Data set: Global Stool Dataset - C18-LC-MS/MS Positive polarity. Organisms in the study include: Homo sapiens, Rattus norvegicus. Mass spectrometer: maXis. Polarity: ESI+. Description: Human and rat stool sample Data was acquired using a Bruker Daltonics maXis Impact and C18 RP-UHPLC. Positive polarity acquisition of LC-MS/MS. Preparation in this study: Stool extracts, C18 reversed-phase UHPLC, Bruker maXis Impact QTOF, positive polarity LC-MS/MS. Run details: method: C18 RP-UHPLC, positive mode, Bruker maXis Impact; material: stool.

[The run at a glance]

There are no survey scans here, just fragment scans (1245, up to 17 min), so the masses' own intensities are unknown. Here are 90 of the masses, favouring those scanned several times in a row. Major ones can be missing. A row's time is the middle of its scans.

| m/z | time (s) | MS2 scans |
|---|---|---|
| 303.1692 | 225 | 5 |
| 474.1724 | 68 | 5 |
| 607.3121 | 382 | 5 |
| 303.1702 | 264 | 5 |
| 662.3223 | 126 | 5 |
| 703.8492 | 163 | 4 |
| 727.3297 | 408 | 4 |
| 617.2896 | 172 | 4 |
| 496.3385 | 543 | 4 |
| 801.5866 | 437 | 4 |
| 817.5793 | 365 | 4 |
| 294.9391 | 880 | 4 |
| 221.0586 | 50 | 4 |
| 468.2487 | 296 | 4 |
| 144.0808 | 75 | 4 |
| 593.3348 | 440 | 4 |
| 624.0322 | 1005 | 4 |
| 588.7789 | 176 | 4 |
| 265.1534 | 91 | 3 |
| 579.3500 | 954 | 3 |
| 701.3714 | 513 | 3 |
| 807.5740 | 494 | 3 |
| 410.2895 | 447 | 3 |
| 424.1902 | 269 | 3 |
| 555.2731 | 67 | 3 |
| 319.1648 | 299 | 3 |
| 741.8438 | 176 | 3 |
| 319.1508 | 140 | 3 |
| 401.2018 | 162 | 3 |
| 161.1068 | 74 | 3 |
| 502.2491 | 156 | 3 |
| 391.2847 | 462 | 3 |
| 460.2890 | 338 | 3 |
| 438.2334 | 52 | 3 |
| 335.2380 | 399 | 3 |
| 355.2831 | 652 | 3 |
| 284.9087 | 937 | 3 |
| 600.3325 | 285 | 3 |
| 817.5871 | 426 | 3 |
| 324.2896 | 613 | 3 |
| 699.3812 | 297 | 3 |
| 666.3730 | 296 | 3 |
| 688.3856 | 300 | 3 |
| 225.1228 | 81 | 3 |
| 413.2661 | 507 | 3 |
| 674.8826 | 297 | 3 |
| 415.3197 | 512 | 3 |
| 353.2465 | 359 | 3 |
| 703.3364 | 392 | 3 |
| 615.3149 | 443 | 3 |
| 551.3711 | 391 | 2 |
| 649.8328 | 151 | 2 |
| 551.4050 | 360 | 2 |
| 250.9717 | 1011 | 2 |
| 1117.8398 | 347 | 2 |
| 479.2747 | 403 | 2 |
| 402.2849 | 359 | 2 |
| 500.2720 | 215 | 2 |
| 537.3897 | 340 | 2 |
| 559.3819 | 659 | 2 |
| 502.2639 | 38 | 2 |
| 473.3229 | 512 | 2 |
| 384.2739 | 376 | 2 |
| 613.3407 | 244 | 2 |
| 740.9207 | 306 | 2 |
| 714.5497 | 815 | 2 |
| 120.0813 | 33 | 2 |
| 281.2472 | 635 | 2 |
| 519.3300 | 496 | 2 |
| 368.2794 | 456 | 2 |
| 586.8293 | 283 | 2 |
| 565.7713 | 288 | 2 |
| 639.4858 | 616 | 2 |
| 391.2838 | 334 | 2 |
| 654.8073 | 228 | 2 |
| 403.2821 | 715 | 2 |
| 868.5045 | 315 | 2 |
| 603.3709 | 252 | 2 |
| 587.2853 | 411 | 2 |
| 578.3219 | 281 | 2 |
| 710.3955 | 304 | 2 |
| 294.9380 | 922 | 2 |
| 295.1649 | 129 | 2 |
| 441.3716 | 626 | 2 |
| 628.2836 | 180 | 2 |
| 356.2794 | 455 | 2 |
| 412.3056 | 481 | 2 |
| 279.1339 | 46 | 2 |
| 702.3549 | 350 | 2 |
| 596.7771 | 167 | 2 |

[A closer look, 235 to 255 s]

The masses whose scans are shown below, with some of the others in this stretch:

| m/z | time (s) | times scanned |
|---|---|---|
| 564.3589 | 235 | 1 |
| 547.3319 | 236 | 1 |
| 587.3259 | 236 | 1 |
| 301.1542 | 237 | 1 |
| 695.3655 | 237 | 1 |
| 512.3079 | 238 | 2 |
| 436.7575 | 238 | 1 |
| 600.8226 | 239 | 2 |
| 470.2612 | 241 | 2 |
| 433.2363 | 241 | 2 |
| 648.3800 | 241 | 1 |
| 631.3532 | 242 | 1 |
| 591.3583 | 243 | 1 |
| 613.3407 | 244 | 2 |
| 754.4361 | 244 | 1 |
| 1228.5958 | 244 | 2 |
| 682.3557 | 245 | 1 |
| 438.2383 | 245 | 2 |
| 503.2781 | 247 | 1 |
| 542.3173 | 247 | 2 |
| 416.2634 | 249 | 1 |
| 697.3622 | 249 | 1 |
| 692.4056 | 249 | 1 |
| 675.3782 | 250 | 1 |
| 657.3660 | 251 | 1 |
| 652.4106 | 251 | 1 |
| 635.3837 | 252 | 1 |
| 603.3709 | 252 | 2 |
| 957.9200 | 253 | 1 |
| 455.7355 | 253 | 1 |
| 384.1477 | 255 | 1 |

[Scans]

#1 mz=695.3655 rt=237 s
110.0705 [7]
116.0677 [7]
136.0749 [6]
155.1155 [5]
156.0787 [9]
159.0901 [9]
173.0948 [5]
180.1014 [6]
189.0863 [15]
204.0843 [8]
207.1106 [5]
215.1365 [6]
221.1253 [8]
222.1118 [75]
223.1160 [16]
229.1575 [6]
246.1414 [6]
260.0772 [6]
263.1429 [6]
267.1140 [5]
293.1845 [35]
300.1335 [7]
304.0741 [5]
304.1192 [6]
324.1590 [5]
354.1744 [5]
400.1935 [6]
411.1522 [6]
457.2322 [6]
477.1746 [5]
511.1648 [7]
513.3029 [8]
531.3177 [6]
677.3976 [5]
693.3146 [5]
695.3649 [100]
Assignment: Ion formula probably C37H51N4O9+.
Peak assignments: 110.0705: C5H8N3+; 136.0749: C8H10NO+; 159.0901: C10H11N2+; 173.0948: C12H13O+; 180.1014: C10H14NO2+; 189.0863: C7H13N2O4+; 222.1118: C12H16NO3+; 229.1575: C16H21O+; 260.0772: C10H14NO7+; 263.1429: C19H19O+; 267.1140: C16H15N2O2+; 293.1845: C16H25N2O3+; 300.1335: C16H18N3O3+; 324.1590: C20H22NO3+; 354.1744: C14H28NO9+; 400.1935: C19H30NO8+; 457.2322: C25H33N2O6+; 477.1746: C25H25N4O6+; 695.3649: C37H51N4O9+ (precursor)
Possible structures for C37H50N4O9 [M+H]+ (probability): O=C(CCc1ccc(O)c(O)c1)NCCCNCCCCN(CCCNC(=O)CCc1ccc(O)c(O)c1)C(=O)CCc1ccc(O)c(O)c1 (in silico) 0.12; NCCCN(CCCCN(CCCNC(=O)CCc1ccc(O)c(O)c1)C(=O)CCc1ccc(O)c(O)c1)C(=O)CCc1ccc(O)c(O)c1 0.03; other 0.85

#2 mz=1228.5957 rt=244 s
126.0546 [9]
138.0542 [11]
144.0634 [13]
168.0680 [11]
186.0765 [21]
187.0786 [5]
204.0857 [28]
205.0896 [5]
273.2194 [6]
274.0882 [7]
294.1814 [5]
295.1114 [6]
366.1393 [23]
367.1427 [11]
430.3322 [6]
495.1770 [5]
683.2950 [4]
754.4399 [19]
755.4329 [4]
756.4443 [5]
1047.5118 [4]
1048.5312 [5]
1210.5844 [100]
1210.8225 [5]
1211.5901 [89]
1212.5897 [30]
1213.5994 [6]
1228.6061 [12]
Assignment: Composition C56H94NO28+; not identified further. Class: Steroids and steroid derivatives.
Peak assignments: 126.0546: C6H8NO2+; 138.0542: C7H8NO2+; 186.0765: C8H12NO4+; 204.0857: C8H14NO5+; 273.2194: C19H29O+; 295.1114: C22H15O+; 366.1393: C14H24NO10+; 367.1427: C21H21NO5+•; 430.3322: C27H44NO3+; 495.1770: C31H27O6+; 1048.5312: C50H82NO22+; 1210.5844: C56H92NO27+ (H2O lost); 1211.5901: C56H93NO27+•; 1228.6061: C56H94NO28+ (precursor)

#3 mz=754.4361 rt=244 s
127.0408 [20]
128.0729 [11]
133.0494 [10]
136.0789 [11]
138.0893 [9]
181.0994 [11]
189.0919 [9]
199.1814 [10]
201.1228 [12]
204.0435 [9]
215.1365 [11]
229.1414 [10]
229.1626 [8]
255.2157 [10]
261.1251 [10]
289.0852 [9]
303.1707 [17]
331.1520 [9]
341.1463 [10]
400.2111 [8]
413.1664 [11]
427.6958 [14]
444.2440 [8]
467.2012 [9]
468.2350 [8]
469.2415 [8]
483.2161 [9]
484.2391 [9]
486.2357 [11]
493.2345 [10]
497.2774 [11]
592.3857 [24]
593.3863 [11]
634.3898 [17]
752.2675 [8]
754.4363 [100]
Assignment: Ion formula probably C39H64NO13+. This ion alone may not settle the call.
Peak assignments: 127.0408: C9H5N+•; 133.0494: C5H9O4+; 181.0994: C14H13+; 229.1414: C12H21O4+; 261.1251: C19H17O+; 289.0852: C19H13O3+; 331.1520: C19H23O5+; 341.1463: C16H23NO7+•; 400.2111: C23H30NO5+; 444.2440: C18H38NO11+; 467.2012: C19H33NO12+•; 468.2350: C24H36O9+•; 469.2415: C24H37O9+; 484.2391: C20H38NO12+; 592.3857: C33H54NO8+; 754.4363: C39H64NO13+ (precursor)

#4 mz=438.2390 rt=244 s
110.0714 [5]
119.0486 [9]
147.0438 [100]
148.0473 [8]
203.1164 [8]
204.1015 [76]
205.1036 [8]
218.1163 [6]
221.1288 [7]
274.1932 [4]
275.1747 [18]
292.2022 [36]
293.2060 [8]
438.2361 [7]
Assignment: Level 3: C25H31N3O4 | [M+H]+ | Dicoumaroyl Spermidine or isomer | O=C(C=Cc1ccc(O)cc1)NCCCCNCCCNC(=O)C=Cc1ccc(O)cc1. Compound class: Benzenoids > Benzene and substituted derivatives.
Peak assignments: 119.0486: C8H7O+; 147.0438: C9H7O2+; 203.1164: C12H15N2O+; 204.1015: C12H14NO2+; 221.1288: C12H17N2O2+; 275.1747: C16H23N2O2+; 292.2022: C16H26N3O2+; 438.2361: C25H32N3O4+ (precursor)

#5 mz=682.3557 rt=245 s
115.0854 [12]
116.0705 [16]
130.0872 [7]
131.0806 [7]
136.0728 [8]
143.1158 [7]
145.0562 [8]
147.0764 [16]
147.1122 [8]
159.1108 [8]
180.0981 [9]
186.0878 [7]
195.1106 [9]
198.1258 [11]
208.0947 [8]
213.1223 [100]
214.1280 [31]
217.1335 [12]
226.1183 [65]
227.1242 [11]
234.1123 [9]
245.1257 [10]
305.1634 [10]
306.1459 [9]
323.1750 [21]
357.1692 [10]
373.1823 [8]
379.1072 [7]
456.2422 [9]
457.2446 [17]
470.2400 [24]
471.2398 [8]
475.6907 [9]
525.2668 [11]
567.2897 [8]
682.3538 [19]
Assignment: Small ions: 147.1122 C6H15N2O2+, 131.0806 C5H11N2O2+, 116.0705 C5H10NO2+, 115.0854 C5H11N2O+. No formula scored well. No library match.

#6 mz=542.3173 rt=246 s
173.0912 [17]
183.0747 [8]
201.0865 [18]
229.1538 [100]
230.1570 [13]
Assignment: Composition C25H44N5O8+; not identified further. Class: Polypeptides.
Peak assignments: 173.0912: C7H13N2O3+; 201.0865: C8H13N2O4+; 229.1538: C11H21N2O3+

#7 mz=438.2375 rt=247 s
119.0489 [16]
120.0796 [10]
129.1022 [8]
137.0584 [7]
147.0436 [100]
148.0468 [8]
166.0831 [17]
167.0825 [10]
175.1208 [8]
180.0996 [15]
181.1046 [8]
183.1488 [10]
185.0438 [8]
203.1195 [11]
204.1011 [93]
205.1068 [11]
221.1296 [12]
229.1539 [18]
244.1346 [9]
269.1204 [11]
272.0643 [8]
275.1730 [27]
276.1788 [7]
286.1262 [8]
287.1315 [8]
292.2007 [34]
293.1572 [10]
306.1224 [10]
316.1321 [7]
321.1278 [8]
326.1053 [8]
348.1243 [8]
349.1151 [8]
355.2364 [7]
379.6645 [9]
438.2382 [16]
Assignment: Tentatively Dicoumaroyl Spermidine, O=C(C=Cc1ccc(O)cc1)NCCCCNCCCNC(=O)C=Cc1ccc(O)cc1 (C25H31N3O4, [M+H]+).
Peak assignments: 119.0489: C8H7O+; 120.0796: C8H10N+; 129.1022: C6H13N2O+; 147.0436: C9H7O2+; 183.1488: C10H19N2O+; 204.1011: C12H14NO2+; 229.1539: C11H21N2O3+; 272.0643: C13H10N3O4+; 275.1730: C16H23N2O2+; 292.2007: C16H26N3O2+; 306.1224: C18H16N3O2+; 355.2364: C22H31N2O2+ (C3HNO2 lost); 438.2382: C25H32N3O4+ (precursor)
Possible structures for C25H31N3O4 [M+H]+ (probability): Dicoumaroyl Spermidine, O=C(C=Cc1ccc(O)cc1)NCCCCNCCCNC(=O)C=Cc1ccc(O)cc1 0.55; O=C1CC(c2ccc(O)cc2)NCCCN(C(=O)C=Cc2ccc(O)cc2)CCCCN1 0.19; NCCCNCCCCN(C(=O)C=Cc1ccc(O)cc1)C(=O)C=Cc1ccc(O)cc1 0.04; other 0.22

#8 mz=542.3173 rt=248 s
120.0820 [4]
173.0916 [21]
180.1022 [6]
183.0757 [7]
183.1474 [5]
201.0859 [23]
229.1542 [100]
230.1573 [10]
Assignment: Ion C25H44N5O8+, likely [M+H]+ of C25H43N5O8; structure open.
Peak assignments: 173.0916: C7H13N2O3+; 180.1022: C10H14NO2+; 183.0757: C8H11N2O3+; 201.0859: C8H13N2O4+; 229.1542: C11H21N2O3+

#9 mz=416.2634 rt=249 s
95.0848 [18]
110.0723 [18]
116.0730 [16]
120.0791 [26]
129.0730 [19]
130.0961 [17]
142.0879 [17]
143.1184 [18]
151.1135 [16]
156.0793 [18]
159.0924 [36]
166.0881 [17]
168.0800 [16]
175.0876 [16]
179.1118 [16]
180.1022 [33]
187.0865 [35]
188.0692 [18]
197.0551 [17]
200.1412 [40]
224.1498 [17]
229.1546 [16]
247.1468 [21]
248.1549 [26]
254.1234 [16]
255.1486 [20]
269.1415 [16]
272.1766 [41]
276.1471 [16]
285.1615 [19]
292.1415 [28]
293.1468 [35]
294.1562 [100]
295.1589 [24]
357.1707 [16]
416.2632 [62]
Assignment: Small ions: 143.1184 C7H15N2O+, 130.0961 C5H12N3O+, 95.0848 C7H11+. No formula scored well. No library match.

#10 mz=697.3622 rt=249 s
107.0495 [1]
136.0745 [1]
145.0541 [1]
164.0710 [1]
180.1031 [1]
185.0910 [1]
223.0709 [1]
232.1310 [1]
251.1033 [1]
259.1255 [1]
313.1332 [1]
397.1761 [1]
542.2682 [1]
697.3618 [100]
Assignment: Ion formula probably C30H58NaO16+. This ion alone may not settle the call.

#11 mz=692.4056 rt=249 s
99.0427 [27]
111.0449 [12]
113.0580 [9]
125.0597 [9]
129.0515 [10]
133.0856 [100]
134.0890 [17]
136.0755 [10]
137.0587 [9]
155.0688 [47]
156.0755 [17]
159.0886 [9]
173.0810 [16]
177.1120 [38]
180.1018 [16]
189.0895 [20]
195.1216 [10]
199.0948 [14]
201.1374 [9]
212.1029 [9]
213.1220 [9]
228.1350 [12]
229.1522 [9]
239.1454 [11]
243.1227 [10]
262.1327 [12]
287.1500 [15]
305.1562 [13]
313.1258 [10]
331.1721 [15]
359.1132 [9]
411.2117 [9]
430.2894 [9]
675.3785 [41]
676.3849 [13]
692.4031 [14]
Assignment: Ion formula probably C30H62NO16+. This ion alone may not settle the call.
Peak assignments: 99.0427: C5H7O2+; 111.0449: C6H7O2+; 125.0597: C7H9O2+; 133.0856: C6H13O3+; 137.0587: C8H9O2+; 155.0688: C8H11O3+; 173.0810: C8H13O4+; 177.1120: C8H17O4+; 180.1018: C10H14NO2+; 189.0895: C12H13O2+; 195.1216: C8H19O5+; 199.0948: C10H15O4+; 243.1227: C12H19O5+; 262.1327: C19H18O+•; 287.1500: C14H23O6+; 313.1258: C15H21O7+; 331.1721: C16H27O7+; 359.1132: C19H19O7+; 675.3785: C30H59O16+ (NH3 lost); 692.4031: C30H62NO16+ (precursor)

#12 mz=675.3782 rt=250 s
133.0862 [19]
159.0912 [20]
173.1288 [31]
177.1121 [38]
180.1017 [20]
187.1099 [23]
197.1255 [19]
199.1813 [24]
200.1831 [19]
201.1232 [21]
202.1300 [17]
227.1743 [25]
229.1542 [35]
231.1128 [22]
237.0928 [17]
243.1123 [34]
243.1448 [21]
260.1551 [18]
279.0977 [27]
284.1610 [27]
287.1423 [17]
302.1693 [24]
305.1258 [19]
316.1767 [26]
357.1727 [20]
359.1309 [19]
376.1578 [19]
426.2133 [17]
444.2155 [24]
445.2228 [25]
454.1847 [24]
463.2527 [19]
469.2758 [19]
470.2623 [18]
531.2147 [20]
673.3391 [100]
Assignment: Composition C30H59O16+; not identified further. This scan alone may not settle the call. Some main peaks are unassigned, so the spectrum may be mixed.

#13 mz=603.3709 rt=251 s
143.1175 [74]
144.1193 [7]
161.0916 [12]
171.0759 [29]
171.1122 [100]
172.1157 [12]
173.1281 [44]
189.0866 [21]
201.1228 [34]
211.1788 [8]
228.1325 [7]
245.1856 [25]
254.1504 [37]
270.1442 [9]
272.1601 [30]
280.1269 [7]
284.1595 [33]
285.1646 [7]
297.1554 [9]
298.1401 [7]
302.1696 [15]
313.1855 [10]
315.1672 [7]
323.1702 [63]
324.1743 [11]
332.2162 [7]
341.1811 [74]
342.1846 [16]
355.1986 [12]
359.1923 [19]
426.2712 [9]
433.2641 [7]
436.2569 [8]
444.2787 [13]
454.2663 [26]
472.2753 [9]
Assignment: Ion C27H51N6O9+, likely [M+H]+ of C27H50N6O9; structure open. Class: Carboxylic acids and derivatives.
Peak assignments: 143.1175: C7H15N2O+; 161.0916: C6H13N2O3+; 171.0759: C7H11N2O3+; 171.1122: C8H15N2O2+; 173.1281: C8H17N2O2+; 201.1228: C9H17N2O3+; 245.1856: C12H25N2O3+; 270.1442: C12H20N3O4+; 272.1601: C12H22N3O4+; 284.1595: C13H22N3O4+; 298.1401: C13H20N3O5+; 302.1696: C13H24N3O5+; 332.2162: C15H30N3O5+; 359.1923: C15H27N4O6+; 433.2641: C19H37N4O7+; 444.2787: C20H38N5O6+; 472.2753: C21H38N5O7+

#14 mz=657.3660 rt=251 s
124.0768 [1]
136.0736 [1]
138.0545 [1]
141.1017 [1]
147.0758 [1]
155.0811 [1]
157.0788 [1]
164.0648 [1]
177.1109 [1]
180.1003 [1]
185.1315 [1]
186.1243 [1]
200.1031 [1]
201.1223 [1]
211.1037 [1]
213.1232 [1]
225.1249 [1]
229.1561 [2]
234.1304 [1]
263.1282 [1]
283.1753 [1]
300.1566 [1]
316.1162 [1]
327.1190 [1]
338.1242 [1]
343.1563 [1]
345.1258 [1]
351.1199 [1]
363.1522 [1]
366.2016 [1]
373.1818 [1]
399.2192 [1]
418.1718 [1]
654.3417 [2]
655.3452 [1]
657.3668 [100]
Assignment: Ion formula probably C28H58NaO15+. This ion alone may not settle the call.

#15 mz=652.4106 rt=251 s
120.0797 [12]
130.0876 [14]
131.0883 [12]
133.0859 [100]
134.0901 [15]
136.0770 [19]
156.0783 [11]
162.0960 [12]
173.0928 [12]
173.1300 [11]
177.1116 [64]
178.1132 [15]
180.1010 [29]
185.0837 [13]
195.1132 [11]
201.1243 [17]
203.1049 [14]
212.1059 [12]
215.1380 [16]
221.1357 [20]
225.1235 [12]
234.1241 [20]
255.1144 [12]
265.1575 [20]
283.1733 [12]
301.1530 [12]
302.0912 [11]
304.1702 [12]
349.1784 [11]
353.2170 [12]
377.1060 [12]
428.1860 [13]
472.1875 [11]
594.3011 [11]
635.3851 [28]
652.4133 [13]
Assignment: Composition C28H62NO15+; not identified further.
Peak assignments: 133.0859: C6H13O3+; 177.1116: C8H17O4+; 180.1010: C10H14NO2+; 185.0837: C12H11NO+•; 203.1049: C13H15O2+; 212.1059: C14H14NO+; 234.1241: C14H18O3+•; 255.1144: C20H15+; 265.1575: C19H21O+; 283.1733: C12H27O7+; 301.1530: C14H23NO6+•; 304.1702: C21H22NO+; 349.1784: C23H25O3+; 353.2170: C16H33O8+; 635.3851: C28H59O15+ (NH3 lost); 652.4133: C28H62NO15+ (precursor)

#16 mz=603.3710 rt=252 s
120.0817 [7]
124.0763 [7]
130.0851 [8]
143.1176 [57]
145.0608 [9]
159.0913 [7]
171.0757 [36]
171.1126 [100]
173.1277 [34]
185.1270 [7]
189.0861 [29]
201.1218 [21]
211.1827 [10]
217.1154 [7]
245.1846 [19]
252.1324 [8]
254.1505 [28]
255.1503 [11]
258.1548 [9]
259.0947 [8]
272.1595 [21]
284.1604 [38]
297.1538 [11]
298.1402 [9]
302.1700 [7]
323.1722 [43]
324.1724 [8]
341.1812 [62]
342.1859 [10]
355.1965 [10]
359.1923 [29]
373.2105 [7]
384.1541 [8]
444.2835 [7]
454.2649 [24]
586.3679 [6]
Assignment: Ion C27H51N6O9+, likely [M+H]+ of C27H50N6O9; structure open. Class: Carboxylic acids and derivatives.
Peak assignments: 124.0763: C7H10NO+; 130.0851: C6H12NO2+; 143.1176: C7H15N2O+; 145.0608: C5H9N2O3+; 159.0913: C10H11N2+; 171.0757: C7H11N2O3+; 171.1126: C8H15N2O2+; 173.1277: C8H17N2O2+; 185.1270: C9H17N2O2+; 189.0861: C7H13N2O4+; 201.1218: C9H17N2O3+; 245.1846: C12H25N2O3+; 255.1503: C16H19N2O+; 258.1548: C10H20N5O3+; 272.1595: C12H22N3O4+; 284.1604: C13H22N3O4+; 302.1700: C13H24N3O5+; 324.1724: C24H22N+; 359.1923: C15H27N4O6+; 454.2649: C21H36N5O6+

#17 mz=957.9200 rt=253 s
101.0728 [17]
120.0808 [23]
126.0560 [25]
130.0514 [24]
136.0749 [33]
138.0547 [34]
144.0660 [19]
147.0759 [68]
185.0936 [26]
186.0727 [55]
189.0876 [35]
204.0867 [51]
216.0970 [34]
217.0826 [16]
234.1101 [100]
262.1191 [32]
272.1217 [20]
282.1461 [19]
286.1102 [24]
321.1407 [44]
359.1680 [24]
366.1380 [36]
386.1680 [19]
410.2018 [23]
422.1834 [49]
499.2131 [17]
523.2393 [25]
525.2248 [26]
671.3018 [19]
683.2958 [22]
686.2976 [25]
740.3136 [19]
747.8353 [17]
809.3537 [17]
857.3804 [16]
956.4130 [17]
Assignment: Small ions: 144.0660 C6H10NO3+, 120.0808 C8H10N+. Often a marker: 120.0808 (phenylalanine immonium); isomers are possible. No formula scored well. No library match.

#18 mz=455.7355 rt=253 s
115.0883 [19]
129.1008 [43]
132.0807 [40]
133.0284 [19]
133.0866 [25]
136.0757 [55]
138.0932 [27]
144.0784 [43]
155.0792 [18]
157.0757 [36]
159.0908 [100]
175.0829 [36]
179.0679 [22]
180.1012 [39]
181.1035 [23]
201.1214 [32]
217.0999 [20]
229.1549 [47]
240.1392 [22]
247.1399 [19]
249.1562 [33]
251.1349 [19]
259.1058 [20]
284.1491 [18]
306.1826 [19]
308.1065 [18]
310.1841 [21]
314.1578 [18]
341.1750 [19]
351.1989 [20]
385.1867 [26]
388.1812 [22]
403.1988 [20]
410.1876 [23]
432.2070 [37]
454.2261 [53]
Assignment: Small ions: 159.0908 C10H11N2+, 132.0807 C9H10N+. Often a marker: 159.0908 (tryptophan immonium); isomers are possible. No formula scored well. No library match.

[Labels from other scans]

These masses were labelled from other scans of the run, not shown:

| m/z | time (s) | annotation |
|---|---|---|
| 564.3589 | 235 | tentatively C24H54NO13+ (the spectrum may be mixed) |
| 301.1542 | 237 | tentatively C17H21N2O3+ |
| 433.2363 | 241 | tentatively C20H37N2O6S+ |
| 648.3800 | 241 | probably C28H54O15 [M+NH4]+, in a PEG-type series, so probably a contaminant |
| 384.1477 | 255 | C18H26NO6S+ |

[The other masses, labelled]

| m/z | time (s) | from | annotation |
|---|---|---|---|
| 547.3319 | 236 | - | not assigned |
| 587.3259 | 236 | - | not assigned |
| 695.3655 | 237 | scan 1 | tentatively C37H51N4O9+ |
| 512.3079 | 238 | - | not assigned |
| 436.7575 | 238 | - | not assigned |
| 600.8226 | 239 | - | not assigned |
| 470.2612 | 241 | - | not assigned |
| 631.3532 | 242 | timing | probably [M+H]+ of the molecule that gives 648.3800 (C28H54O15), in a PEG-type series, so probably a contaminant |
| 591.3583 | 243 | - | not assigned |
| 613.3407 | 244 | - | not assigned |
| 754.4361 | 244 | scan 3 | tentatively C39H64NO13+ |
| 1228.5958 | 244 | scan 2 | C56H94NO28+ |
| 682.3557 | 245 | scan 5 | not assigned |
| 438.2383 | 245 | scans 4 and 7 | tentatively Dicoumaroyl Spermidine or an isomer, C25H31N3O4 [M+H]+ |
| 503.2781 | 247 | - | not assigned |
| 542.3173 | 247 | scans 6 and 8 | probably C25H43N5O8 [M+H]+ |
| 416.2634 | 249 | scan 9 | not assigned |
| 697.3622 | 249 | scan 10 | tentatively C30H58NaO16+ |
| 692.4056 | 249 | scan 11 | tentatively C30H62NO16+, in a PEG-type series, so probably a contaminant |
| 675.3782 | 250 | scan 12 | probably C30H59O16+ (the spectrum may be mixed) |
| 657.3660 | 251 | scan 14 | tentatively C28H58NaO15+ |
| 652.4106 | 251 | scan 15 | C28H62NO15+ |
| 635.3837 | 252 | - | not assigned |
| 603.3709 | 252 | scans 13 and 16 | probably C27H50N6O9 [M+H]+ |
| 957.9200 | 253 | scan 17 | not assigned |
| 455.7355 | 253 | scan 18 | not assigned |

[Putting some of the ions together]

- At 241 s, 2 masses probably come from one molecule, C28H54O15, in a PEG-type series, so probably a contaminant: 648.3800 [M+NH4]+ and 631.3532 [M+H]+.